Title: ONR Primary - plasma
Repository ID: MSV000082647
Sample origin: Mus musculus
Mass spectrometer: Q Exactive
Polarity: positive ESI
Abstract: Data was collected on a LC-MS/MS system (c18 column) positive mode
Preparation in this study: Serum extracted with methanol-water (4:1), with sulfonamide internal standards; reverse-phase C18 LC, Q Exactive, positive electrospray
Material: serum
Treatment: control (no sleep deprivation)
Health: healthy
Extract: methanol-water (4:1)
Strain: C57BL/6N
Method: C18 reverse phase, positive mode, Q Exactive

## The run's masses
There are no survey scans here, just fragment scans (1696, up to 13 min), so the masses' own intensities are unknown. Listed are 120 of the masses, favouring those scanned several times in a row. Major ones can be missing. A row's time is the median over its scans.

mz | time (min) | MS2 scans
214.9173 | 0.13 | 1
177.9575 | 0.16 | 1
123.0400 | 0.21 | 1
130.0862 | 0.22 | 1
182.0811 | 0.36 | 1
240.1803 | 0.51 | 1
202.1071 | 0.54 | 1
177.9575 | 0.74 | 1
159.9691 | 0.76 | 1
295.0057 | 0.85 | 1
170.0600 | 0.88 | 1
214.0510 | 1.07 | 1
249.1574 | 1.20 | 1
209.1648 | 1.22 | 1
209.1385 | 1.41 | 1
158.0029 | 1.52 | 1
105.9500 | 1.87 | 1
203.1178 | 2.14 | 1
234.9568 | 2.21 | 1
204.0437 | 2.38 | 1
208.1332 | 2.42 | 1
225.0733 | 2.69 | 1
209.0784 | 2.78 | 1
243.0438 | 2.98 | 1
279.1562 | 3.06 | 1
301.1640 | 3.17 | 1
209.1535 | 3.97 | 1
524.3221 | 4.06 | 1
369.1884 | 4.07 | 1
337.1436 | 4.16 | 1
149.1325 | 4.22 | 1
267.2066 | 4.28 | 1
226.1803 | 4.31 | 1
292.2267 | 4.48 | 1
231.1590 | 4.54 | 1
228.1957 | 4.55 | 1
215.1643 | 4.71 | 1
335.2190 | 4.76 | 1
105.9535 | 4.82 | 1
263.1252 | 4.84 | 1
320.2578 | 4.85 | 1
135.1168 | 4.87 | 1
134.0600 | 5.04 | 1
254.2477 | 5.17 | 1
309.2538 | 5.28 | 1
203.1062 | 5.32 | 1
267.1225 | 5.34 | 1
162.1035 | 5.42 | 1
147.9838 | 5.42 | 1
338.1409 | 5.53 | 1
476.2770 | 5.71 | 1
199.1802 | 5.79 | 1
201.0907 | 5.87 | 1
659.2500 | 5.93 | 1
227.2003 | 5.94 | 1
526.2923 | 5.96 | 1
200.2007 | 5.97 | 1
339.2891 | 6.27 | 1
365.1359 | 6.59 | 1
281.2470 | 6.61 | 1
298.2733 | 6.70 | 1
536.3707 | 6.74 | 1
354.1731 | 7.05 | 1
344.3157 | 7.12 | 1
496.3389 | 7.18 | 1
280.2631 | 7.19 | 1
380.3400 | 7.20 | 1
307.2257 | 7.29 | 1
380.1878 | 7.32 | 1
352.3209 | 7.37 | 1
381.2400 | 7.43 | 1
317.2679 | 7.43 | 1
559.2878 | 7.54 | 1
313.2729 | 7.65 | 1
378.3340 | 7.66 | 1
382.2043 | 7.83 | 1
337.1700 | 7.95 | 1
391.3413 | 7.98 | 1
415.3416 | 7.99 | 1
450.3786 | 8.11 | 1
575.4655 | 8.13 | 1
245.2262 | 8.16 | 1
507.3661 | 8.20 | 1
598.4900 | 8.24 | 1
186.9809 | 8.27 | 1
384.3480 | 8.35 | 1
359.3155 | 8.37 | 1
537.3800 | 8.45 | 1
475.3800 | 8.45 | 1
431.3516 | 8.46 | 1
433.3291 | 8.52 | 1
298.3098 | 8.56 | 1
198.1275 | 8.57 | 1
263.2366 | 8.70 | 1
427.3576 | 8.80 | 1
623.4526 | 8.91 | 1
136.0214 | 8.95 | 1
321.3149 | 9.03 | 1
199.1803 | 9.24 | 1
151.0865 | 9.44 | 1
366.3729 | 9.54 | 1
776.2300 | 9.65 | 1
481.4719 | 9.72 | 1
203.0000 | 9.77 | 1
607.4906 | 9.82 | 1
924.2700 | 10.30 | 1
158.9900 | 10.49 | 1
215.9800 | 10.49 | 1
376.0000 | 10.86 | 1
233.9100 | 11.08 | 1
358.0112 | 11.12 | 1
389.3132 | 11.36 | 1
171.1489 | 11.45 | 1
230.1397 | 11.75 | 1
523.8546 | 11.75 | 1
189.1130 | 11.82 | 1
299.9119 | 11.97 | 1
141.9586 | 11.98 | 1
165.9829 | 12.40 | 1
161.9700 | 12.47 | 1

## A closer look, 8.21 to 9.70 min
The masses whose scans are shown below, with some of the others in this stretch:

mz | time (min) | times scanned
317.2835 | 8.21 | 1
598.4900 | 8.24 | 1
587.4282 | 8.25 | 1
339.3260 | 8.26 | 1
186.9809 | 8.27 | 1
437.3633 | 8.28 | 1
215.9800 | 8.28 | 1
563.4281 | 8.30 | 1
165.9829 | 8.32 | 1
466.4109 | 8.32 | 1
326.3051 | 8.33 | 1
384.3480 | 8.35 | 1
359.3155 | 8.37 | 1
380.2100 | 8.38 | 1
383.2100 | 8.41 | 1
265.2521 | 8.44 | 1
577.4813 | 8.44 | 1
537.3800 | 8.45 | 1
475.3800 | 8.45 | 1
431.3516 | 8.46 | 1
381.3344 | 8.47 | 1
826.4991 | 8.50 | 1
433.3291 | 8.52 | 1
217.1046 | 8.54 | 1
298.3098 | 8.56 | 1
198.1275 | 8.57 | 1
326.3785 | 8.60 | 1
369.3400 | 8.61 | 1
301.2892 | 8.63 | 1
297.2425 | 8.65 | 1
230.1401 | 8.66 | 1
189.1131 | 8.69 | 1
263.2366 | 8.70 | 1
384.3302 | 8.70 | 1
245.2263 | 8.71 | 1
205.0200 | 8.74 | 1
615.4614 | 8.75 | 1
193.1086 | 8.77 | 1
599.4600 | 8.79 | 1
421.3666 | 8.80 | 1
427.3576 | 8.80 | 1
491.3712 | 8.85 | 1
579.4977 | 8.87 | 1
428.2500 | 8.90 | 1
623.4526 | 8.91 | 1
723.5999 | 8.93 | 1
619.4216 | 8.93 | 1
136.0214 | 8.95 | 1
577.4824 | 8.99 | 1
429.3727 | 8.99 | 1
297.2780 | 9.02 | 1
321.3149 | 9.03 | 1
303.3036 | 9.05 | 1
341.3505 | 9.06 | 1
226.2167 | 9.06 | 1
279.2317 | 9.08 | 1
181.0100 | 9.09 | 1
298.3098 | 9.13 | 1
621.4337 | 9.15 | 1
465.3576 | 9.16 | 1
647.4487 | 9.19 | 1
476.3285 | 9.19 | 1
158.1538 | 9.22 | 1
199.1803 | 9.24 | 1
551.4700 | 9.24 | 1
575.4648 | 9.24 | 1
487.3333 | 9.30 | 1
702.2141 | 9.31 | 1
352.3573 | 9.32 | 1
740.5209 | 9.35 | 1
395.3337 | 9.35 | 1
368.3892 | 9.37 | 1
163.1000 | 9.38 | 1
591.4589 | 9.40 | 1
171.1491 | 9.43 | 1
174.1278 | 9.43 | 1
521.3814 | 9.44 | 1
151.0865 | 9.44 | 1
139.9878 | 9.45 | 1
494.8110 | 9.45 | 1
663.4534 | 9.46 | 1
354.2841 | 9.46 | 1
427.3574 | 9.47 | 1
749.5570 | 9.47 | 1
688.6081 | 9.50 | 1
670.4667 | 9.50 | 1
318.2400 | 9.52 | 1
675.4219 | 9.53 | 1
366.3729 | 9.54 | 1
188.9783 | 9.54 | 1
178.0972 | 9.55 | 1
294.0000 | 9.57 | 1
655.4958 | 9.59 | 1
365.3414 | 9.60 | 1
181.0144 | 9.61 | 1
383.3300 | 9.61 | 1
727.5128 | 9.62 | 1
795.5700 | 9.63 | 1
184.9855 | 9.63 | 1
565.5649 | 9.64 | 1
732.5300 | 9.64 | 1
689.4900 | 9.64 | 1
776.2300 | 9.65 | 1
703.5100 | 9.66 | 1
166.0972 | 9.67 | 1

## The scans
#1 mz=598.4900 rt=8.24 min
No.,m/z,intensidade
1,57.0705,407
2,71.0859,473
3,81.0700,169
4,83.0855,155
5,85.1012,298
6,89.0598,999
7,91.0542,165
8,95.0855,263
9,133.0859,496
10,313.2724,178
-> Likely formula C31H64O9 ([M+NH4]+, ion C31H68NO9+). Confidence 0.92. Class: Organooxygen compounds.
Structure candidates for C31H64O9 [M+NH4]+, most likely first:
  0.20 CCCCCCCCCCCCOCC(C)OCC(C)OCC(C)OCCOCCOCCOCCOCCO
  0.12 CCCCCCCCCCCCCCCOCCOCCOCCOCCOCCOCCOCCOCCO
  0.06 CCCCCCCCCCCCCOCC(C)OCC(C)OCCOCCOCCOCCOCCOCCO
  0.62 not listed
Annotated peaks:
  57.0705 C4H9+
  71.0859 C5H11+
  81.0700 C6H9+
  83.0855 C6H11+
  85.1012 C6H13+
  91.0542 C7H7+
  95.0855 C7H11+

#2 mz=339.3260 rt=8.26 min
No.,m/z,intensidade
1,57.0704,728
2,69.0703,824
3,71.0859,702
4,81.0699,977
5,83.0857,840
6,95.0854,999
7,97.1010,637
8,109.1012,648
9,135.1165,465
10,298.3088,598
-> Likely formula C22H44O3 ([M+H-H2O]+, ion C22H43O2+). Confidence 0.81. Class: Fatty Acyls.
Annotated peaks:
  57.0704 C4H9+
  69.0703 C5H9+
  71.0859 C5H11+
  81.0699 C6H9+
  83.0857 C6H11+
  95.0854 C7H11+
  97.1010 C7H13+
  109.1012 C8H13+
  135.1165 C10H15+

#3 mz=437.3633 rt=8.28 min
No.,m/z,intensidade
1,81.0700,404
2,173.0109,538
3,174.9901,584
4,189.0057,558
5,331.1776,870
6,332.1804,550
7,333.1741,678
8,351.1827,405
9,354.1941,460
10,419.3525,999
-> Precursor loses H2O to 419.3525. By mass alone: 81.0700 C6H9+. No formula scored well. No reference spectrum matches.

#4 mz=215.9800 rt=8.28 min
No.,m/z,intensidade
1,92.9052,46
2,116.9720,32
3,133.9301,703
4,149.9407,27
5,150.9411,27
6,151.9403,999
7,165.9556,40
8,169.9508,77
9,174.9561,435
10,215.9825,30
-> Likely inorganic or metal-containing ion. Confidence 0.80.

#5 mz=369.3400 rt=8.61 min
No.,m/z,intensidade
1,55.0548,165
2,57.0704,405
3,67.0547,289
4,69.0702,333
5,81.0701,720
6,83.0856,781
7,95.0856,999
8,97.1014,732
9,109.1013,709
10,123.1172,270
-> By mass alone: 123.1172 C9H15+, 109.1013 C8H13+, 97.1014 C7H13+, 95.0856 C7H11+, 83.0856 C6H11+, 81.0701 C6H9+, 69.0702 C5H9+, 67.0547 C5H7+, 57.0704 C4H9+, 55.0548 C4H7+. No formula scored well. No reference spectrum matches.

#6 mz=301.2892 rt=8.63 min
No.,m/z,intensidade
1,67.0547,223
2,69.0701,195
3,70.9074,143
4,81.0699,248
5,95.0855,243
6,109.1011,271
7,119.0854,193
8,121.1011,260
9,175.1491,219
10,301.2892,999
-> Ion formula probably C22H37+. Confidence 0.71.
Annotated peaks:
  67.0547 C5H7+
  69.0701 C5H9+
  81.0699 C6H9+
  95.0855 C7H11+
  109.1011 C8H13+
  119.0854 C9H11+
  121.1011 C9H13+
  301.2892 C22H37+ (precursor)

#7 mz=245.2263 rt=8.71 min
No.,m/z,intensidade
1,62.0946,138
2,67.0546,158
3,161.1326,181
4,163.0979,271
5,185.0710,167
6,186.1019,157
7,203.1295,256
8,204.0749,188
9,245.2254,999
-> Composition C18H29+; not identified further. A better scan would help confirm this.

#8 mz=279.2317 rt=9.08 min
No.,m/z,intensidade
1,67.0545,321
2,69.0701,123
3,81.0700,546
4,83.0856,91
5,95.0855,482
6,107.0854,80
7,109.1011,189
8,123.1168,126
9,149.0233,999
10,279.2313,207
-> Composition C18H31O2+; not identified further. Confidence 1.00. Class: Fatty Acyls. May be an in-source fragment.
Annotated peaks:
  67.0545 C5H7+
  69.0701 C5H9+
  81.0700 C6H9+
  83.0856 C6H11+
  95.0855 C7H11+
  107.0854 C8H11+
  109.1011 C8H13+
  123.1168 C9H15+
  279.2313 C18H31O2+ (precursor)

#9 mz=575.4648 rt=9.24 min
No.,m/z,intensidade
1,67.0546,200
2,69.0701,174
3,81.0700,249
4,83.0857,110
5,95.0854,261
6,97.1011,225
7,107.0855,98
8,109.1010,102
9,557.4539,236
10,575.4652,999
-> Ion formula probably C36H63O5+. A better scan would help confirm this. Confidence 0.82.
Annotated peaks:
  67.0546 C5H7+
  69.0701 C5H9+
  81.0700 C6H9+
  83.0857 C6H11+
  95.0854 C7H11+
  97.1011 C7H13+
  107.0855 C8H11+
  109.1010 C8H13+
  575.4652 C36H63O5+ (precursor)

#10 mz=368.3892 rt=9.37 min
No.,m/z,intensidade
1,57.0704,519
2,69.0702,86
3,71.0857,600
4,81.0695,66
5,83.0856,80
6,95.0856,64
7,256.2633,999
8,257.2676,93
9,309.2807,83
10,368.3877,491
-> Tentative formulas, best first: C24H50NO+ 0.80. Top candidate: [M+H]+ of C24H49NO. Assuming C24H50NO+: fragments: 256.2633 C16H34NO+, 95.0856 C7H11+, 83.0856 C6H11+, 81.0695 C6H9+, 71.0857 C5H11+, 69.0702 C5H9+, 57.0704 C4H9+. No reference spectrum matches.

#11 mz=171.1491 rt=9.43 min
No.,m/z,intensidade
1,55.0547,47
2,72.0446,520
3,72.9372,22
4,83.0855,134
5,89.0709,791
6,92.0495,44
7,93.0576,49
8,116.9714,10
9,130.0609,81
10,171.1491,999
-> Likely formula C9H18N2O ([M+H]+, ion C9H19N2O+). Confidence 0.89.
Structure candidates for C9H18N2O [M+H]+, most likely first:
  0.28 3-Cyclohexyl-1,1-dimethylurea, CN(C)C(=O)NC1CCCCC1
  0.72 not listed
Annotated peaks:
  55.0547 C4H7+
  72.0446 C3H6NO+ loss of C6H13N
  83.0855 C6H11+ loss of C3H8N2O
  89.0709 C3H9N2O+ loss of C6H10
  92.0495 C6H6N+
  171.1491 C9H19N2O+ (precursor)

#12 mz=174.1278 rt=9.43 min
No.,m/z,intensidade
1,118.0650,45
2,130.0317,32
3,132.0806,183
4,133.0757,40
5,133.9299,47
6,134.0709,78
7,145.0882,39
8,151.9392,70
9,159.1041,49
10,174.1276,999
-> Tentatively 2,2,4-Trimethyl-1,2-dihydroquinoline, CC1=CC(C)(C)Nc2ccccc21 (C12H15N, [M+H]+). Confidence 0.62.
Structure candidates for C12H15N [M+H]+, most likely first:
  0.62 2,2,4-Trimethyl-1,2-dihydroquinoline, CC1=CC(C)(C)Nc2ccccc21
  0.38 not listed
Annotated peaks:
  118.0650 C8H8N+ loss of C4H8
  132.0806 C9H10N+ loss of C3H6
  145.0882 C10H11N+•
  159.1041 C11H13N+•
  174.1276 C12H16N+ (precursor)

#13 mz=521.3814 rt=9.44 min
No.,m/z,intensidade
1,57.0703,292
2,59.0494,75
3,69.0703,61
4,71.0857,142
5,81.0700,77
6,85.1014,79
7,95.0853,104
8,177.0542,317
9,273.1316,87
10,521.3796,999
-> Likely formula C29H54O6 ([M+Na]+, ion C29H54NaO6+). Another ion of the same compound would help confirm this. Confidence 0.90.
Annotated peaks:
  57.0703 C4H9+
  59.0494 C3H7O+
  69.0703 C5H9+
  71.0857 C5H11+
  81.0700 C6H9+
  85.1014 C6H13+
  95.0853 C7H11+
  177.0542 C10H9O3+
  273.1316 C11H22NaO6+
  521.3796 C29H54NaO6+ (precursor)

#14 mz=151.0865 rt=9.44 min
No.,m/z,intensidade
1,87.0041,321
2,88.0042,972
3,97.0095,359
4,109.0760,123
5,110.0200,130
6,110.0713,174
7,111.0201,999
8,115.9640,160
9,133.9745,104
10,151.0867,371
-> Ion formula probably C8H11N2O+. Some main peaks are unassigned, so the spectrum may be mixed.

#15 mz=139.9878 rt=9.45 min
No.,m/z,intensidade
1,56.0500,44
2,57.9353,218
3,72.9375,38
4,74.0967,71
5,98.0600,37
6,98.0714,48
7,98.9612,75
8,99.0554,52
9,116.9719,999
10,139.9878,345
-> Likely nickel adduct ion: NiC4H6N2+. Confidence 0.60.

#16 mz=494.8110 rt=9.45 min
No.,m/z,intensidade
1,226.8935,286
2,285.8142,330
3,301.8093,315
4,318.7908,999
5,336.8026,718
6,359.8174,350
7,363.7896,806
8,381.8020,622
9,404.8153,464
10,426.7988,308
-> Likely inorganic or metal-containing ion. Confidence 0.80.

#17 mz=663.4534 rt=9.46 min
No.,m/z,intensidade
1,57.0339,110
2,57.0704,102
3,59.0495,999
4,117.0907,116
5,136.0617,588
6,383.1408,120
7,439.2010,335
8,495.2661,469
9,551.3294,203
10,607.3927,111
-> [M+H]+ of C42H63O4P; a weak lead is Tris(2,4-di-tert-butylphenyl)phosphate, CC(C)(C)c1ccc(OP(=O)(Oc2ccc(C(C)(C)C)cc2C(C)(C)C)Oc2ccc(C(C)(C)C)cc2C(C)(C)C)c(C(C)(C)C)c1 or something close to it. A better scan would help confirm this. Confidence 0.63.
Structure candidates for C42H63O4P [M+H]+, most likely first:
  0.45 Tris(2,4-di-tert-butylphenyl)phosphate, CC(C)(C)c1ccc(OP(=O)(Oc2ccc(C(C)(C)C)cc2C(C)(C)C)Oc2ccc(C(C)(C)C)cc2C(C)(C)C)c(C(C)(C)C)c1
  0.04 tris(3,5-ditert-butylphenyl) phosphate, CC(C)(C)c1cc(OP(=O)(Oc2cc(C(C)(C)C)cc(C(C)(C)C)c2)Oc2cc(C(C)(C)C)cc(C(C)(C)C)c2)cc(C(C)(C)C)c1
  0.03 tris[2-(2,4,4-trimethylpentan-2-yl)phenyl] phosphate, CC(C)(C)CC(C)(C)c1ccccc1OP(=O)(Oc1ccccc1C(C)(C)CC(C)(C)C)Oc1ccccc1C(C)(C)CC(C)(C)C
  0.48 not listed
Annotated peaks:
  57.0339 C3H5O+
  57.0704 C4H9+
  59.0495 C3H7O+
  383.1408 C22H24O4P+
  495.2661 C30H40O4P+
  551.3294 C34H48O4P+
  607.3927 C38H56O4P+ loss of C4H8

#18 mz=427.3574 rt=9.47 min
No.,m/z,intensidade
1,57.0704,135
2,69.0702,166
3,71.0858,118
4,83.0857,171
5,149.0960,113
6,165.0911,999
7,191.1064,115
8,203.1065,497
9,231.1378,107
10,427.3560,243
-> [M+H]+ of C29H46O2; a weak lead is CC(C)=CCCC(C)=CCCC(C)CCCC1(C)CCc2c(C)c(O)c(C)c(C)c2O1 or something close to it. Confidence 0.51. Class: Prenol lipids.
Structure candidates for C29H46O2 [M+H]+, most likely first:
  0.29 CC(C)=CCCC(C)=CCCC(C)CCCC1(C)CCc2c(C)c(O)c(C)c(C)c2O1
  0.71 not listed
Annotated peaks:
  57.0704 C4H9+
  69.0702 C5H9+
  71.0858 C5H11+
  83.0857 C6H11+
  149.0960 C10H13O+
  165.0911 C10H13O2+
  191.1064 C12H15O2+
  203.1065 C13H15O2+
  231.1378 C15H19O2+
  427.3560 C29H47O2+ (precursor)

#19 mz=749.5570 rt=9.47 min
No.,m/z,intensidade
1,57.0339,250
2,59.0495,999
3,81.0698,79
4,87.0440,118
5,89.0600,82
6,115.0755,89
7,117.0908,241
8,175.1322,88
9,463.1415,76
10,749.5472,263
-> Tentative formulas, best first: C44H77O9+ 0.53. Top candidate: [M+H]+ of C44H76O9. Assuming C44H77O9+: fragment formulas: 175.1322 C9H19O3+, 117.0908 C6H13O2+, 115.0755 C6H11O2+, 87.0440 C4H7O2+, 81.0698 C6H9+, 59.0495 C3H7O+, 57.0339 C3H5O+. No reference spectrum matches.

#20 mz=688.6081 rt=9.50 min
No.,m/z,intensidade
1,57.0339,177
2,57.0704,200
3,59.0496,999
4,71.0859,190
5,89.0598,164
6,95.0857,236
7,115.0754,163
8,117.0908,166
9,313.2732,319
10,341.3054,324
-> Ion formula probably C40H82NO7+. Another ion of the same compound would help confirm this. Confidence 0.58.
Annotated peaks:
  57.0339 C3H5O+
  57.0704 C4H9+
  59.0496 C3H7O+
  71.0859 C5H11+
  95.0857 C7H11+
  115.0754 C6H11O2+
  117.0908 C6H13O2+
  313.2732 C19H37O3+
  341.3054 C21H41O3+

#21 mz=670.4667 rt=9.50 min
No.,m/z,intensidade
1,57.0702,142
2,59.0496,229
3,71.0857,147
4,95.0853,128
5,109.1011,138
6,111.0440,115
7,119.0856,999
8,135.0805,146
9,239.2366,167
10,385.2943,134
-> Likely formula C40H60O7 ([M+NH4]+, ion C40H64NO7+). Confidence 0.78.
Annotated peaks:
  57.0702 C4H9+
  59.0496 C3H7O+
  71.0857 C5H11+
  95.0853 C7H11+
  109.1011 C8H13+
  111.0440 C6H7O2+
  119.0856 C9H11+
  135.0805 C9H11O+
  239.2366 C16H31O+
  385.2943 C22H41O5+

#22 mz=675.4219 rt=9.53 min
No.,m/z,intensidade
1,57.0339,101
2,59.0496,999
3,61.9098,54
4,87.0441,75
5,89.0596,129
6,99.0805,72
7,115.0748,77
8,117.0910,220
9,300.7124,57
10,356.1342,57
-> Comes out with scan 21, and together they fit one molecule, C40H60O7, as [M+NH4]+ there and [M+Na]+ here. So this ion is probably C40H60NaO7+.
Annotated peaks:
  57.0339 C3H5O+
  59.0496 C3H7O+
  87.0441 C4H7O2+
  99.0805 C6H11O+
  115.0748 C6H11O2+
  117.0910 C6H13O2+

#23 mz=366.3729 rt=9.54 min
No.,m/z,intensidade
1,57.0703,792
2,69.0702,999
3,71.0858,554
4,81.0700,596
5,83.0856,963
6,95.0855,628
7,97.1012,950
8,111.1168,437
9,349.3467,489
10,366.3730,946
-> Likely formula C24H47NO ([M+H]+, ion C24H48NO+). Confidence 0.95.
Annotated peaks:
  57.0703 C4H9+
  69.0702 C5H9+
  71.0858 C5H11+
  81.0700 C6H9+
  83.0856 C6H11+
  95.0855 C7H11+
  97.1012 C7H13+
  111.1168 C8H15+
  349.3467 C24H45O+ loss of NH3
  366.3730 C24H48NO+ (precursor)

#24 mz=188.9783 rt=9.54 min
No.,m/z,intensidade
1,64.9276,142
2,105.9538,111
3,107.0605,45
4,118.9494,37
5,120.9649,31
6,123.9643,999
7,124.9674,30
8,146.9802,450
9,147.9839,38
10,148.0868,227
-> Likely inorganic or metal-containing ion. Confidence 0.80.

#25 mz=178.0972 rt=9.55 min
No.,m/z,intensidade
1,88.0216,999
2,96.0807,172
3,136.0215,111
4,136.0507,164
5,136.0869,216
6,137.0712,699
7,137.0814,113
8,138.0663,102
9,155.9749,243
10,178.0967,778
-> Ion formula probably C9H12N3O+.

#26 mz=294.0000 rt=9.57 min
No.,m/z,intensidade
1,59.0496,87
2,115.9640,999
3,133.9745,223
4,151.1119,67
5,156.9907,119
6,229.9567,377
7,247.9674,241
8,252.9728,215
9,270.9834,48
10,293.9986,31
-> Likely inorganic or metal-containing ion. Confidence 0.80.

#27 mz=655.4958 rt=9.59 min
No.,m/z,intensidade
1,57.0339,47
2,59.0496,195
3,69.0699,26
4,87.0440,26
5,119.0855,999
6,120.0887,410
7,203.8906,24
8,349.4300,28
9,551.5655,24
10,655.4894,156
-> By mass alone: 119.0855 C9H11+, 59.0496 C3H7O+. Tentative formulas, best first: C40H68N2O3P+ 0.08. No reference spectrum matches.

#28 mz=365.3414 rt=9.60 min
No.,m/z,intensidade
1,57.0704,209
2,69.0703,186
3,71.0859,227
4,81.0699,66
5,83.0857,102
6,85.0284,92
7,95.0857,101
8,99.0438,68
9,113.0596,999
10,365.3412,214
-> Composition C24H45O2+; not identified further. Confidence 0.98.
Annotated peaks:
  57.0704 C4H9+
  69.0703 C5H9+
  71.0859 C5H11+
  81.0699 C6H9+
  83.0857 C6H11+
  85.0284 C4H5O2+
  95.0857 C7H11+
  99.0438 C5H7O2+
  113.0596 C6H9O2+
  365.3412 C24H45O2+ (precursor)

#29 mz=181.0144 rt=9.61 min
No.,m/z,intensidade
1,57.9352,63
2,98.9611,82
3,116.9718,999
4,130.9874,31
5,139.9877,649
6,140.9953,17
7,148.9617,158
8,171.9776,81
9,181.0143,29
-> Likely inorganic or metal-containing ion. Confidence 0.80.

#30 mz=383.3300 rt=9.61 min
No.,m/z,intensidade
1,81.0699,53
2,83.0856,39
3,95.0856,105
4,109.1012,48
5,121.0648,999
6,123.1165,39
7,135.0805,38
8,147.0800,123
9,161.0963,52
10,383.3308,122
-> Ion formula probably C27H43O+. A better scan would help confirm this. Confidence 0.89.
Annotated peaks:
  81.0699 C6H9+
  95.0856 C7H11+
  109.1012 C8H13+
  121.0648 C8H9O+
  147.0800 C10H11O+
  161.0963 C11H13O+
  383.3308 C27H43O+ (precursor)

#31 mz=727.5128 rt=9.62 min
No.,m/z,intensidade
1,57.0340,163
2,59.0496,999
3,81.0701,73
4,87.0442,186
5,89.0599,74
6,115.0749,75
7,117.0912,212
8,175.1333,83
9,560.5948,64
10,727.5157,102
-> By mass alone: 117.0912 C6H13O2+, 89.0599 C4H9O2+, 87.0442 C4H7O2+, 81.0701 C6H9+, 59.0496 C3H7O+, 57.0340 C3H5O+. No formula scored well. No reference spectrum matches.

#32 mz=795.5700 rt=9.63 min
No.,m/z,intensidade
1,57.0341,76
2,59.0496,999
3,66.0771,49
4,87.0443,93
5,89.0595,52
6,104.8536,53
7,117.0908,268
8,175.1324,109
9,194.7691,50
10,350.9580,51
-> By mass alone: 117.0908 C6H13O2+, 89.0595 C4H9O2+, 87.0443 C4H7O2+, 59.0496 C3H7O+, 57.0341 C3H5O+. No formula scored well. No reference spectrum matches.

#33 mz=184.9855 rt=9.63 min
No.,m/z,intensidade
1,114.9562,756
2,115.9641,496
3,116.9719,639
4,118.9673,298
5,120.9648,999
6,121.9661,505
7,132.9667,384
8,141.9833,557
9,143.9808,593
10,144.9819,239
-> Likely inorganic or metal-containing ion. Confidence 0.80.

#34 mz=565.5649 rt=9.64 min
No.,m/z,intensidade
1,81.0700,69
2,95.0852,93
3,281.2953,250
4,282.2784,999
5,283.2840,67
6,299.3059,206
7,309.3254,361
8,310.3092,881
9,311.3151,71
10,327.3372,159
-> [M+H]+ of C36H72N2O2; probably N-[2-(hexadecanoylamino)ethyl]octadecanamide, CCCCCCCCCCCCCCCCCC(=O)NCCNC(=O)CCCCCCCCCCCCCCC or a near isomer. Confidence 0.73. Class: Fatty Acyls.
Annotated peaks:
  81.0700 C6H9+
  95.0852 C7H11+
  281.2953 C18H37N2+
  282.2784 C18H36NO+
  299.3059 C18H39N2O+
  309.3254 C20H41N2+
  310.3092 C20H40NO+
  327.3372 C20H43N2O+

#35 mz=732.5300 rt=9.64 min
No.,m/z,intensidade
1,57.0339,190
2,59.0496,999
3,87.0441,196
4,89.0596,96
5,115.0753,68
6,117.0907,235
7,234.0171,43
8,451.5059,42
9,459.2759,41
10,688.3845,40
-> By mass alone: 117.0907 C6H13O2+, 115.0753 C6H11O2+, 89.0596 C4H9O2+, 87.0441 C4H7O2+, 59.0496 C3H7O+, 57.0339 C3H5O+. Tentative formulas, best first: C45H70N3O5+ 0.23. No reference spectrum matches.

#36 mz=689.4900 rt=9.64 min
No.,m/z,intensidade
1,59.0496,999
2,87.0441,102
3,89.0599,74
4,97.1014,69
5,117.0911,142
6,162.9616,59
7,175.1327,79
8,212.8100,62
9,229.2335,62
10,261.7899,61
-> Tentative formulas, best first: C41H70O6P+ 0.55. Top candidate: [M+H]+ of C41H69O6P. Assuming C41H70O6P+: fragment formulas: 175.1327 C9H19O3+, 117.0911 C6H13O2+, 97.1014 C7H13+, 87.0441 C4H7O2+, 59.0496 C3H7O+. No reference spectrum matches.

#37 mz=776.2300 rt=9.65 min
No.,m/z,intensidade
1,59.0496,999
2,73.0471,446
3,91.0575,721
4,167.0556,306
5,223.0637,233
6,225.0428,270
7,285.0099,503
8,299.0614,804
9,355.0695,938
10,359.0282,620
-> Likely siloxane background ion. Confidence 0.95.

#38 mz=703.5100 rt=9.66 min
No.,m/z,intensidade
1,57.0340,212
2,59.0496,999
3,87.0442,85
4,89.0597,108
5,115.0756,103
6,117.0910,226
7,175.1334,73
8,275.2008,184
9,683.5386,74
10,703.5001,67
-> Ion formula probably C40H72NaO8+. Another ion of the same compound would help confirm this. Confidence 0.58.
Annotated peaks:
  57.0340 C3H5O+
  59.0496 C3H7O+
  87.0442 C4H7O2+
  115.0756 C6H11O2+
  117.0910 C6H13O2+
  175.1334 C9H19O3+
  275.2008 C18H27O2+

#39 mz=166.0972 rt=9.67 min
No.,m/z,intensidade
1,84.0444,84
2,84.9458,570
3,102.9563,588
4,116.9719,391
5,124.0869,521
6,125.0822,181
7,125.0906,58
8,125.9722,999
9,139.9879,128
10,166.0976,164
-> Composition C8H12N3O+; not identified further. A better scan would help confirm this. Some main peaks are unassigned, so the spectrum may be mixed.

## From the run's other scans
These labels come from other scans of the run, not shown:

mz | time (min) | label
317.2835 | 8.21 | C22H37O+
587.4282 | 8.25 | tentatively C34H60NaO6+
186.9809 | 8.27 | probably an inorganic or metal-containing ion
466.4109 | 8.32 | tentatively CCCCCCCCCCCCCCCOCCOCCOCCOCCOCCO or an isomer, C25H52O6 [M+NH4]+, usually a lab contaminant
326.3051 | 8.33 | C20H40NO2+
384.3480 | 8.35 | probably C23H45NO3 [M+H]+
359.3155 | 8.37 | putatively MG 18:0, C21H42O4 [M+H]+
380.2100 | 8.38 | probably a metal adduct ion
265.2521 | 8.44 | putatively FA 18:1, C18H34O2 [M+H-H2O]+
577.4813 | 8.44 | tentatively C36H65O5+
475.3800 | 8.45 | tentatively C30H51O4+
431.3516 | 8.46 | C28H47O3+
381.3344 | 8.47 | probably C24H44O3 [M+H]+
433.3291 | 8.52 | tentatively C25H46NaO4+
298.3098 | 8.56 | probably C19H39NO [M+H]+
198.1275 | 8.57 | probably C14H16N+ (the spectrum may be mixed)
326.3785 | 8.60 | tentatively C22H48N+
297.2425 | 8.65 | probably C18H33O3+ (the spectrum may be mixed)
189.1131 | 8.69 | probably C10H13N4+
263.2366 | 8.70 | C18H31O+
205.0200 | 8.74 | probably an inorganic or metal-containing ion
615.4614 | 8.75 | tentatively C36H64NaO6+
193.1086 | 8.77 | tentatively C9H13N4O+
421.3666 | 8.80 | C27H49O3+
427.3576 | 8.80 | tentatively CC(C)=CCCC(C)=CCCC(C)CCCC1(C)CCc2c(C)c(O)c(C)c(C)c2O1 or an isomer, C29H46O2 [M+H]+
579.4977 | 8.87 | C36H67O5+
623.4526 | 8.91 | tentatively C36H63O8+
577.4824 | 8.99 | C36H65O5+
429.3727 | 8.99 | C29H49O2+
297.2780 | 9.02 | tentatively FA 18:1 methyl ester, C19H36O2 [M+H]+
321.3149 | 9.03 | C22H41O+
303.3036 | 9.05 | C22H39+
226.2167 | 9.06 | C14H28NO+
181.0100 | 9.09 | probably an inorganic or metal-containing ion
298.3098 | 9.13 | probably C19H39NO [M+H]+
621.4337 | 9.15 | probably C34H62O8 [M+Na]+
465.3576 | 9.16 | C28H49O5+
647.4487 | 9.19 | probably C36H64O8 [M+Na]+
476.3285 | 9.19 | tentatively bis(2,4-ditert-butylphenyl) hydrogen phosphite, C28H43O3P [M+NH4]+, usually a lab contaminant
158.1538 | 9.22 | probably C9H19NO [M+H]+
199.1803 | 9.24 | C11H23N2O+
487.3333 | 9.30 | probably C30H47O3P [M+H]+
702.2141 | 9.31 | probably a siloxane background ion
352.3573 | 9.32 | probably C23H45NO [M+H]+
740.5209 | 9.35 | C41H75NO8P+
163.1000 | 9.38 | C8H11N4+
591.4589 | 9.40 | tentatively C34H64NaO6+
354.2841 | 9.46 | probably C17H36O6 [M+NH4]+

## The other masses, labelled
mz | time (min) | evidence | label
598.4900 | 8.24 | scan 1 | probably C31H64O9 [M+NH4]+
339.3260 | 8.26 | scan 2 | probably C22H44O3 [M+H-H2O]+
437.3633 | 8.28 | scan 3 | unknown
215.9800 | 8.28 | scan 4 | probably an inorganic or metal-containing ion
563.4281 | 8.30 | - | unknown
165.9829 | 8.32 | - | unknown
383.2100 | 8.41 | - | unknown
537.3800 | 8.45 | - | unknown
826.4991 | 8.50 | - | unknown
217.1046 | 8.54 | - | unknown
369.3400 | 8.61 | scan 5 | unknown
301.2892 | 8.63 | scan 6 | tentatively C22H37+
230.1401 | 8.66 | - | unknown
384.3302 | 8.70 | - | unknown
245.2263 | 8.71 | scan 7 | probably C18H29+
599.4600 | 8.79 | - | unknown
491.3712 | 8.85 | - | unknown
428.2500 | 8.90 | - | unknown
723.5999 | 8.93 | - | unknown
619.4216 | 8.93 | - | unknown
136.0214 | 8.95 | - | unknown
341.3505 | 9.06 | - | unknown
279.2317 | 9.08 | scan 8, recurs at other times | C18H31O2+ (perhaps background, or a peak's tail)
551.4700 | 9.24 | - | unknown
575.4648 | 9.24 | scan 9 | tentatively C36H63O5+
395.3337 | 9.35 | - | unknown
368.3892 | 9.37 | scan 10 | unknown
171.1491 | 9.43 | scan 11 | probably C9H18N2O [M+H]+
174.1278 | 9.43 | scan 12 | tentatively 2,2,4-Trimethyl-1,2-dihydroquinoline, C12H15N [M+H]+, usually a lab contaminant
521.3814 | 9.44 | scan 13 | probably C29H54O6 [M+Na]+
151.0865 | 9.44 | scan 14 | tentatively C8H11N2O+ (the spectrum may be mixed)
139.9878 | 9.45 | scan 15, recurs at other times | probably a nickel adduct ion (perhaps background, or a peak's tail)
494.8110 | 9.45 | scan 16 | probably an inorganic or metal-containing ion
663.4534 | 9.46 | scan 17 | tentatively Tris(2,4-di-tert-butylphenyl)phosphate or an isomer, C42H63O4P [M+H]+, usually a lab contaminant
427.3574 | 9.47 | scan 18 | tentatively CC(C)=CCCC(C)=CCCC(C)CCCC1(C)CCc2c(C)c(O)c(C)c(C)c2O1 or an isomer, C29H46O2 [M+H]+
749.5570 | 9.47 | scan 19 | unknown
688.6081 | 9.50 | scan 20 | tentatively C40H82NO7+
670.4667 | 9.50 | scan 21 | probably C40H60O7 [M+NH4]+
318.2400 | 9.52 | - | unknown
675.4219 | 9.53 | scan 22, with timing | probably [M+Na]+ of the molecule that gives 670.4667 (C40H60O7)
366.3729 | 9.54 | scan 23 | probably C24H47NO [M+H]+
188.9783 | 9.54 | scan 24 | probably an inorganic or metal-containing ion
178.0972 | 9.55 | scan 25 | tentatively C9H12N3O+
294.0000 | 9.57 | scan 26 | probably an inorganic or metal-containing ion
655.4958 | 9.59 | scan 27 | unknown
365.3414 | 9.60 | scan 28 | C24H45O2+
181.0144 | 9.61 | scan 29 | probably an inorganic or metal-containing ion
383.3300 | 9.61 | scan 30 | tentatively C27H43O+
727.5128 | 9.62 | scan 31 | unknown
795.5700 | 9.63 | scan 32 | unknown
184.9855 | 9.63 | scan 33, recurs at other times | probably an inorganic or metal-containing ion (perhaps background, or a peak's tail)
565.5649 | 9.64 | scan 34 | likely N-[2-(hexadecanoylamino)ethyl]octadecanamide or an isomer, C36H72N2O2 [M+H]+, usually a lab contaminant
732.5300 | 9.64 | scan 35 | unknown
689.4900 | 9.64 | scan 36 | unknown
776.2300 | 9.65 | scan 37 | probably a siloxane background ion
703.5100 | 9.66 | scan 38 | tentatively C40H72NaO8+
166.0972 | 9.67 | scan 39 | probably C8H12N3O+ (the spectrum may be mixed)

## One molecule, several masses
- At 9.50 min, 2 masses probably come from one molecule, C40H60O7: 670.4667 [M+NH4]+ and 675.4219 [M+Na]+.